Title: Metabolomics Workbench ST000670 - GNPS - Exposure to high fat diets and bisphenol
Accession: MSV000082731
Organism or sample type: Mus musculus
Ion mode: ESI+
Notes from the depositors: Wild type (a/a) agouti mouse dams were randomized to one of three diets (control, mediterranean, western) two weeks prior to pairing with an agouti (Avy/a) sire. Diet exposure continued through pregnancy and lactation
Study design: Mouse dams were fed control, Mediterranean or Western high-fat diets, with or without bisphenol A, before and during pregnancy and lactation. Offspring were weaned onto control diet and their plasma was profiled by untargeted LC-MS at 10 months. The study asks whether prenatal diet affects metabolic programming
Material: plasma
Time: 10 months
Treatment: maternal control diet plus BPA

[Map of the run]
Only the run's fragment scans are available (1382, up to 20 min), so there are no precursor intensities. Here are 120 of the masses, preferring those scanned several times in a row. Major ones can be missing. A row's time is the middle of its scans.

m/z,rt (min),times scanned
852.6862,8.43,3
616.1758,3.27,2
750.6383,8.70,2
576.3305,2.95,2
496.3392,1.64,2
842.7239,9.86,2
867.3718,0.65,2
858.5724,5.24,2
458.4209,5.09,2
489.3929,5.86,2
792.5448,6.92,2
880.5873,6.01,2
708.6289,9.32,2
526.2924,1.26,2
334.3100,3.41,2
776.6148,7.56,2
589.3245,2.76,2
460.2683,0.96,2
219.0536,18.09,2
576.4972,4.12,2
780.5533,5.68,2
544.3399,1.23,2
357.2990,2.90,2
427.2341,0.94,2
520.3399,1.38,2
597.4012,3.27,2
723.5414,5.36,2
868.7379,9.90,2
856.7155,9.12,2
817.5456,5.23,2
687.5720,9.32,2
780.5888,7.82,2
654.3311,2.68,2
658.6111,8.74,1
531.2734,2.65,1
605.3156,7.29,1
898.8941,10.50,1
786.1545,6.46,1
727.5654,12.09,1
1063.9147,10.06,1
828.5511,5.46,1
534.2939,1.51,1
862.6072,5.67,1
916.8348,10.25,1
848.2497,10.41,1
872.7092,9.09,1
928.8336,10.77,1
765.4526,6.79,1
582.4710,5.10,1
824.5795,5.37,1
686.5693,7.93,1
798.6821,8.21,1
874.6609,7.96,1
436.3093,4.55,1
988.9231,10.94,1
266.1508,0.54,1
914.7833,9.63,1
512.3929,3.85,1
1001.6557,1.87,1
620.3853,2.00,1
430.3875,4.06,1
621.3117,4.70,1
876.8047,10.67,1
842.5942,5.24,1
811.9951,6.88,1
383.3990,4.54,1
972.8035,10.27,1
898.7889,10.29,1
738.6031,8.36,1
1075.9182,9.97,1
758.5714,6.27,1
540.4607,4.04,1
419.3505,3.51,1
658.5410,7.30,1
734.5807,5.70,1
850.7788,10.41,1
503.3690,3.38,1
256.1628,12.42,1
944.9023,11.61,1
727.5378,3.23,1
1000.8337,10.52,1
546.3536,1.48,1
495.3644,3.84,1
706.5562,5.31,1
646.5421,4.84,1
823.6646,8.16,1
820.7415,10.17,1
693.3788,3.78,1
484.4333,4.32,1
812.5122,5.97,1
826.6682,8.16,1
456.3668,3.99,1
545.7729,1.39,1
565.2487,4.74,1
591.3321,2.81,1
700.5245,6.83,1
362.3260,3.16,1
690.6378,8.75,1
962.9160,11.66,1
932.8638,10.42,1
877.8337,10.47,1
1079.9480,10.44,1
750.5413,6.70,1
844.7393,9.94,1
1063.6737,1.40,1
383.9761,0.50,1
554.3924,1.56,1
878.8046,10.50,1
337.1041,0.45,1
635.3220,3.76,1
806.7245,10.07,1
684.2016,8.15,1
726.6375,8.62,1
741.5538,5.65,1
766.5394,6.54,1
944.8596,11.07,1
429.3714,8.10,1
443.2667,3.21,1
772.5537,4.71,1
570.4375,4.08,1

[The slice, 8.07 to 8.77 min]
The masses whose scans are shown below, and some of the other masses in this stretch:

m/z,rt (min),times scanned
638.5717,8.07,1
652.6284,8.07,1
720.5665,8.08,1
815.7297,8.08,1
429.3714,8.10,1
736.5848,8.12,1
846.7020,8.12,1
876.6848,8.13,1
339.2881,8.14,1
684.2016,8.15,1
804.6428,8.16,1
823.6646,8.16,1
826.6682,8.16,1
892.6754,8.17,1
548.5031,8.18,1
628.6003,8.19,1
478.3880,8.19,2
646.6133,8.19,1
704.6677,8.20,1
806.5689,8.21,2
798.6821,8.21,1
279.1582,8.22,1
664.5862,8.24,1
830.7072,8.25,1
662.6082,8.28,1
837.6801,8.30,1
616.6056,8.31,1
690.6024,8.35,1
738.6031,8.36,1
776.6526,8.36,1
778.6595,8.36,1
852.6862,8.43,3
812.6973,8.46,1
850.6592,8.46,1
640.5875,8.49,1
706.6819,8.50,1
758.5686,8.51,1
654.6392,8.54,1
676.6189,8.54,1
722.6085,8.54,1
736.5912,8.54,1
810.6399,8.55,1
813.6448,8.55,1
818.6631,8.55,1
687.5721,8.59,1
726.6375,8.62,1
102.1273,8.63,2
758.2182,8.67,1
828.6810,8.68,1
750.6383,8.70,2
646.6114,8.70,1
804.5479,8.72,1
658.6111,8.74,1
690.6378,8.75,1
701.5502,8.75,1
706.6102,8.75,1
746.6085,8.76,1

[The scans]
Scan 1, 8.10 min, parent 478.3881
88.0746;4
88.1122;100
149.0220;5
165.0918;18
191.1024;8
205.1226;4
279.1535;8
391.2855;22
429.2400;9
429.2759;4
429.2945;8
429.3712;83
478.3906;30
Ion formula probably C29H52NO4+. Estimated probability 0.59.
Peaks:
m/z 478.3906 C29H52NO4+ (precursor)
m/z 391.2855 C24H39O4+ loss of C5H13N
m/z 205.1226 C13H17O2+
m/z 165.0918 C10H13O2+
m/z 149.0220 C8H5O3+
m/z 88.1122 C5H14N+
m/z 88.0746 C4H10NO+

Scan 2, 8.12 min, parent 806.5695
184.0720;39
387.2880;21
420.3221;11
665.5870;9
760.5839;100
Ion formula probably C46H81NO8P+.

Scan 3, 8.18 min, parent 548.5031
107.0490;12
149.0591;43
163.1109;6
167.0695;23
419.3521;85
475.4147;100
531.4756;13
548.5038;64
Likely Irganox 1076, CCCCCCCCCCCCCCCCCCOC(=O)CCc1cc(C(C)(C)C)c(O)c(C(C)(C)C)c1 or a close isomer (C35H62O3, [M+NH4]+). Estimated probability 0.87. Likely class: Fatty Acyls.
Candidates for C35H62O3 [M+NH4]+, with the chance of each:
Irganox 1076, CCCCCCCCCCCCCCCCCCOC(=O)CCc1cc(C(C)(C)C)c(O)c(C(C)(C)C)c1: 0.50
octadecyl 3-(2,3-ditert-butyl-4-hydroxyphenyl)propanoate, CCCCCCCCCCCCCCCCCCOC(=O)CCc1ccc(O)c(C(C)(C)C)c1C(C)(C)C: 0.03
not listed: 0.47
Peaks:
m/z 548.5038 C35H66NO3+ (precursor)
m/z 531.4756 C35H63O3+ loss of NH3
m/z 475.4147 C31H55O3+ loss of C4H11N
m/z 419.3521 C27H47O3+
m/z 167.0695 C9H11O3+
m/z 163.1109 C11H15O+
m/z 149.0591 C9H9O2+
m/z 107.0490 C7H7O+

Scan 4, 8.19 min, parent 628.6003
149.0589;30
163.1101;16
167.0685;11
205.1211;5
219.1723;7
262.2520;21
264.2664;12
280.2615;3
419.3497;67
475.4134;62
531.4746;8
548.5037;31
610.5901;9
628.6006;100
Ion formula probably C42H78NO2+. This ion alone may not settle the call.

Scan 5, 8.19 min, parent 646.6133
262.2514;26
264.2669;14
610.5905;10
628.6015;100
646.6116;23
The ion is C42H80NO3+. Estimated probability 0.99. Likely class: Sphingolipids.
Peaks:
m/z 646.6116 C42H80NO3+ (precursor)
m/z 628.6015 C42H78NO2+ loss of H2O
m/z 610.5905 C42H76NO+ loss of 2 H2O
m/z 264.2669 C18H34N+
m/z 262.2514 C18H32N+

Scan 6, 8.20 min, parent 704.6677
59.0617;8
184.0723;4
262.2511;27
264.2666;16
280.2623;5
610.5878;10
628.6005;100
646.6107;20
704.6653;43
Low-mass fragments fit 59.0617 C2H7N2+. Tentative formulas, best first: C44H86N3O3+, score 0.10. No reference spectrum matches.

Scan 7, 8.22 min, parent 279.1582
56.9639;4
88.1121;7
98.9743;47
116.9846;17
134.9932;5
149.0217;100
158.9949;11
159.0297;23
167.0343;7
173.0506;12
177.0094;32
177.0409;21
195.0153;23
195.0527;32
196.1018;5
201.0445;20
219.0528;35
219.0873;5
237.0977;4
The ion is C16H23O4+. A better scan would help confirm this. Much of the strong signal is not assigned to this ion.

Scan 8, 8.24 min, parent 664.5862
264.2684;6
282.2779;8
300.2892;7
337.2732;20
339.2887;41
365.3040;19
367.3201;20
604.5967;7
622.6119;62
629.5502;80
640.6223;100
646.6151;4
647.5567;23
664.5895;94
Lipid: DG 38:3 (C41H74O5, [M+NH4]+).
Peaks:
m/z 664.5895 C41H78NO5+ (precursor)
m/z 647.5567 C41H75O5+ loss of NH3
m/z 629.5502 C41H73O4+ loss of H2O + NH3
m/z 367.3201 C23H43O3+
m/z 365.3040 C23H41O3+
m/z 339.2887 C21H39O3+
m/z 337.2732 C21H37O3+
m/z 300.2892 C18H38NO2+
m/z 282.2779 C18H36NO+
m/z 264.2684 C18H34N+

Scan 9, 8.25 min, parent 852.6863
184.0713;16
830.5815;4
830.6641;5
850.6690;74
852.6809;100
Ion formula probably C50H95NO7P+. A better scan would help confirm this.

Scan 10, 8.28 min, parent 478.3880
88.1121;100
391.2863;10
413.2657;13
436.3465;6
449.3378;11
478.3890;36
Ion formula probably C29H52NO4+. Estimated probability 0.50.
Peaks:
m/z 478.3890 C29H52NO4+ (precursor)
m/z 391.2863 C24H39O4+ loss of C5H13N
m/z 88.1121 C5H14N+

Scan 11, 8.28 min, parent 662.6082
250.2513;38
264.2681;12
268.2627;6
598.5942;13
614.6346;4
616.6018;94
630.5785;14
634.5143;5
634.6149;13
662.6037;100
The ion is C40H81NNaO4+. Estimated probability 0.90. Likely class: Sphingolipids. This ion alone may not settle the call.
Peaks:
m/z 662.6037 C40H81NNaO4+ (precursor)
m/z 634.6149 C39H81NNaO3+ loss of CO
m/z 630.5785 C39H77NNaO3+ loss of CH4O
m/z 616.6018 C39H79NNaO2+ loss of CH2O2
m/z 598.5942 C39H77NNaO+ loss of CH2O2 + H2O
m/z 268.2627 C17H34NO+

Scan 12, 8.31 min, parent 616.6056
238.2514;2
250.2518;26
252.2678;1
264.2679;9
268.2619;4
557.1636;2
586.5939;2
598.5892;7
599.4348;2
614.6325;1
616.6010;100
The ion is C41H78NO2+. Estimated probability 1.00. Likely class: Sphingolipids.
Peaks:
m/z 616.6010 C41H78NO2+ (precursor)
m/z 598.5892 C41H76NO+ loss of H2O
m/z 586.5939 C40H76NO+ loss of CH2O
m/z 268.2619 C17H34NO+
m/z 264.2679 C18H34N+
m/z 252.2678 C17H34N+
m/z 250.2518 C17H32N+
m/z 238.2514 C16H32N+

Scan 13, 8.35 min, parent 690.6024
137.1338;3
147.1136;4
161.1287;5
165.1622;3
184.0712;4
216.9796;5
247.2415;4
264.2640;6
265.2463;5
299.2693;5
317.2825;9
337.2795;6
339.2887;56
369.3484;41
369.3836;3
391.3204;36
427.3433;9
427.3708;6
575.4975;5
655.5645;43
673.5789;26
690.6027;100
Lipid: DG 18:1_22:3 (C43H76O5, [M+NH4]+).
Peaks:
m/z 690.6027 C43H80NO5+ (precursor)
m/z 673.5789 C43H77O5+ loss of NH3
m/z 655.5645 C43H75O4+ loss of H2O + NH3
m/z 575.4975 C37H67O4+
m/z 427.3433 C25H47O5+
m/z 391.3204 C25H43O3+
m/z 369.3484 C27H45+
m/z 339.2887 C21H39O3+
m/z 317.2825 C22H37O+
m/z 247.2415 C18H31+
m/z 165.1622 C12H21+
m/z 137.1338 C10H17+

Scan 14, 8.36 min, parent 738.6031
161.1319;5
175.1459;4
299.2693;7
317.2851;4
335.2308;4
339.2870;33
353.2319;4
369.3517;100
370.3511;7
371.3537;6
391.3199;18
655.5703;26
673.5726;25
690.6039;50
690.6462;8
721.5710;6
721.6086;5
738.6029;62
Ion formula probably C47H80NO5+. Estimated probability 0.86.
Peaks:
m/z 738.6029 C47H80NO5+ (precursor)
m/z 721.5710 C47H77O5+ loss of NH3
m/z 673.5726 C43H77O5+ loss of C4H3N
m/z 655.5703 C43H75O4+ loss of C4H5NO
m/z 391.3199 C25H43O3+
m/z 369.3517 C27H45+
m/z 353.2319 C20H33O5+
m/z 339.2870 C21H39O3+
m/z 317.2851 C22H37O+
m/z 161.1319 C12H17+

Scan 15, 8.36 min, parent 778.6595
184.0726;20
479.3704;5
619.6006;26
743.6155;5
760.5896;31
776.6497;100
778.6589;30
Tentatively the lipid PC O-36:0 (C44H90NO7P, [M+H]+). The selected precursor is its M+2 isotope peak. Estimated probability 0.50.

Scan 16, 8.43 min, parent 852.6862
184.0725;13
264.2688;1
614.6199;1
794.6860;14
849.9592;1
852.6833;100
[M+H]+ of PC O-42:4, C50H94NO7P (rule-based lipid annotation).
Peaks:
m/z 852.6833 C50H95NO7P+ (precursor)
m/z 614.6199 C42H80NO+
m/z 264.2688 C18H34N+
m/z 184.0725 C5H15NO4P+

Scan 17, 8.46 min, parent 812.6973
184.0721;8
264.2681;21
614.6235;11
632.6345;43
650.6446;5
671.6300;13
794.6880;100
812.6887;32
The ion is C48H94NO8+. Estimated probability 1.00.
Peaks:
m/z 812.6887 C48H94NO8+ (precursor)
m/z 794.6880 C48H92NO7+ loss of H2O
m/z 671.6300 C45H83O3+
m/z 650.6446 C42H84NO3+
m/z 632.6345 C42H82NO2+
m/z 614.6235 C42H80NO+
m/z 264.2681 C18H34N+

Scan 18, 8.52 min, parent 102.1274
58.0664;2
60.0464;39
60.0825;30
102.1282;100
Ion formula probably C6H16N+.

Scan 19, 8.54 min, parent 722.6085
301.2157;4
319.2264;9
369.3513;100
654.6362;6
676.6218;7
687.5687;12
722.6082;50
Lipid CE 20:4;O2 (C47H76O4, [M+NH4]+); chains and positions are not fixed. Estimated probability 0.93.
Peaks:
m/z 722.6082 C47H80NO4+ (precursor)
m/z 687.5687 C47H75O3+ loss of H2O + NH3
m/z 369.3513 C27H45+
m/z 319.2264 C20H31O3+
m/z 301.2157 C20H29O2+

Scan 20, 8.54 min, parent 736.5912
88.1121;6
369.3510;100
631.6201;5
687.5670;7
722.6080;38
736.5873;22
Tentatively the lipid CE 20:5;O3 (C47H74O5, [M+NH4]+). Estimated probability 0.69.
Peaks:
m/z 736.5873 C47H78NO5+ (precursor)
m/z 369.3510 C27H45+

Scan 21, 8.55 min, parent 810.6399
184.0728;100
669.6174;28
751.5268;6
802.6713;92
Ion formula probably C47H89NO7P+. Estimated probability 0.85. Likely class: Glycerophospholipids.
Peaks:
m/z 669.6174 C45H81O3+
m/z 184.0728 C5H15NO4P+

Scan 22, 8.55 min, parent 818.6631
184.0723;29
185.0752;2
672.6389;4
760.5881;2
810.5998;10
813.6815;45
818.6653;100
phosphatidylcholine; PC 38:0; C46H92NO8P; [M+H]+.
Peaks:
m/z 818.6653 C46H93NO8P+ (precursor)
m/z 760.5881 C42H83NO8P+ loss of C4H10
m/z 672.6389 C41H87NO3P+
m/z 184.0723 C5H15NO4P+

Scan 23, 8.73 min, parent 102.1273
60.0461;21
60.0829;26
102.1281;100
Ion formula probably C6H16N+.

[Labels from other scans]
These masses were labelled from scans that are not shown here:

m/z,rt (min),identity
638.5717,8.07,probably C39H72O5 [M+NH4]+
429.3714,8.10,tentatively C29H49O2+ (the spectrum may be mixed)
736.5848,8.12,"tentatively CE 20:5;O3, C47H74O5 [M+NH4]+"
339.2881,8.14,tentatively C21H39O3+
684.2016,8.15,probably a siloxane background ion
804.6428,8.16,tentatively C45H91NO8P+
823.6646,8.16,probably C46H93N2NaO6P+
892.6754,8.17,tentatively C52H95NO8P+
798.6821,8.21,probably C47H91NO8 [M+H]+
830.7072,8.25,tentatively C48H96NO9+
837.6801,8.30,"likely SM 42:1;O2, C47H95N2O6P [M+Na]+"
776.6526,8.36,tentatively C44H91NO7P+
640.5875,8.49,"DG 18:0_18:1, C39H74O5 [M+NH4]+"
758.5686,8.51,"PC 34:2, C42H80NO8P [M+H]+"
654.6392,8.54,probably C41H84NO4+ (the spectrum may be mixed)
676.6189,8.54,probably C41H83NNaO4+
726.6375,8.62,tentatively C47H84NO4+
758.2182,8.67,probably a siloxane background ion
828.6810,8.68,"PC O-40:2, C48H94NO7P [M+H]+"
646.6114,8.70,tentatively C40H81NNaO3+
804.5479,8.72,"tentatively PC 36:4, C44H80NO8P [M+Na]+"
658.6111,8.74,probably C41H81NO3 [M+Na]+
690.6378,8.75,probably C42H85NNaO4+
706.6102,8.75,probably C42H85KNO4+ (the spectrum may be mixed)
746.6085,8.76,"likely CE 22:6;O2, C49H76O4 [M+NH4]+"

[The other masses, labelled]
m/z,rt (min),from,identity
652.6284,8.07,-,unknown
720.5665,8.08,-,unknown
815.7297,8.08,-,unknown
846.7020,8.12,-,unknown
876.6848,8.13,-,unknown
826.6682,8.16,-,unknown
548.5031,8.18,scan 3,"likely Irganox 1076 or an isomer, C35H62O3 [M+NH4]+, usually a lab contaminant"
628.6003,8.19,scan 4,tentatively C42H78NO2+
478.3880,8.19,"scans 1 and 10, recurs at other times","tentatively C29H52NO4+ (perhaps background, or a peak's tail)"
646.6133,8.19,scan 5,C42H80NO3+
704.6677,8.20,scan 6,unknown
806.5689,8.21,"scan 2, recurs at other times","tentatively C46H81NO8P+ (perhaps background, or a peak's tail)"
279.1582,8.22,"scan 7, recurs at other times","probably C16H23O4+ (the spectrum may be mixed) (perhaps background, or a peak's tail)"
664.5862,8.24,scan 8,"DG 38:3, C41H74O5 [M+NH4]+"
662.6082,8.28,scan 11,probably C40H81NNaO4+
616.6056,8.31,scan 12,C41H78NO2+
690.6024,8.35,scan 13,"DG 18:1_22:3, C43H76O5 [M+NH4]+"
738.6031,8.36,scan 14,tentatively C47H80NO5+
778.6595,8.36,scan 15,perhaps an isotope peak of C44H91NO7P+
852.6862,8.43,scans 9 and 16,"PC O-42:4, C50H94NO7P [M+H]+"
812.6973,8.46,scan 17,C48H94NO8+
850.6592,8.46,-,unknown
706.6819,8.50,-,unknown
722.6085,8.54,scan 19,"CE 20:4;O2, C47H76O4 [M+NH4]+"
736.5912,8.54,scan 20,"tentatively CE 20:5;O3, C47H74O5 [M+NH4]+"
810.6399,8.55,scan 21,tentatively C47H89NO7P+
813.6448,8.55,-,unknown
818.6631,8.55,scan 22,"PC 38:0, C46H92NO8P [M+H]+"
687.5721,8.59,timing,probably [M+H-H2O]+ of the molecule that gives 722.6085 (CE 20:4;O2)
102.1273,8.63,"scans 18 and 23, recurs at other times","tentatively C6H16N+ (perhaps background, or a peak's tail)"
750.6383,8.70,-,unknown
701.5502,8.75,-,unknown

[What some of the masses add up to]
- At 8.54 min, 2 masses probably come from one molecule, CE 20:4;O2 (C47H76O4): 722.6085 [M+NH4]+ and 687.5721 [M+H-H2O]+.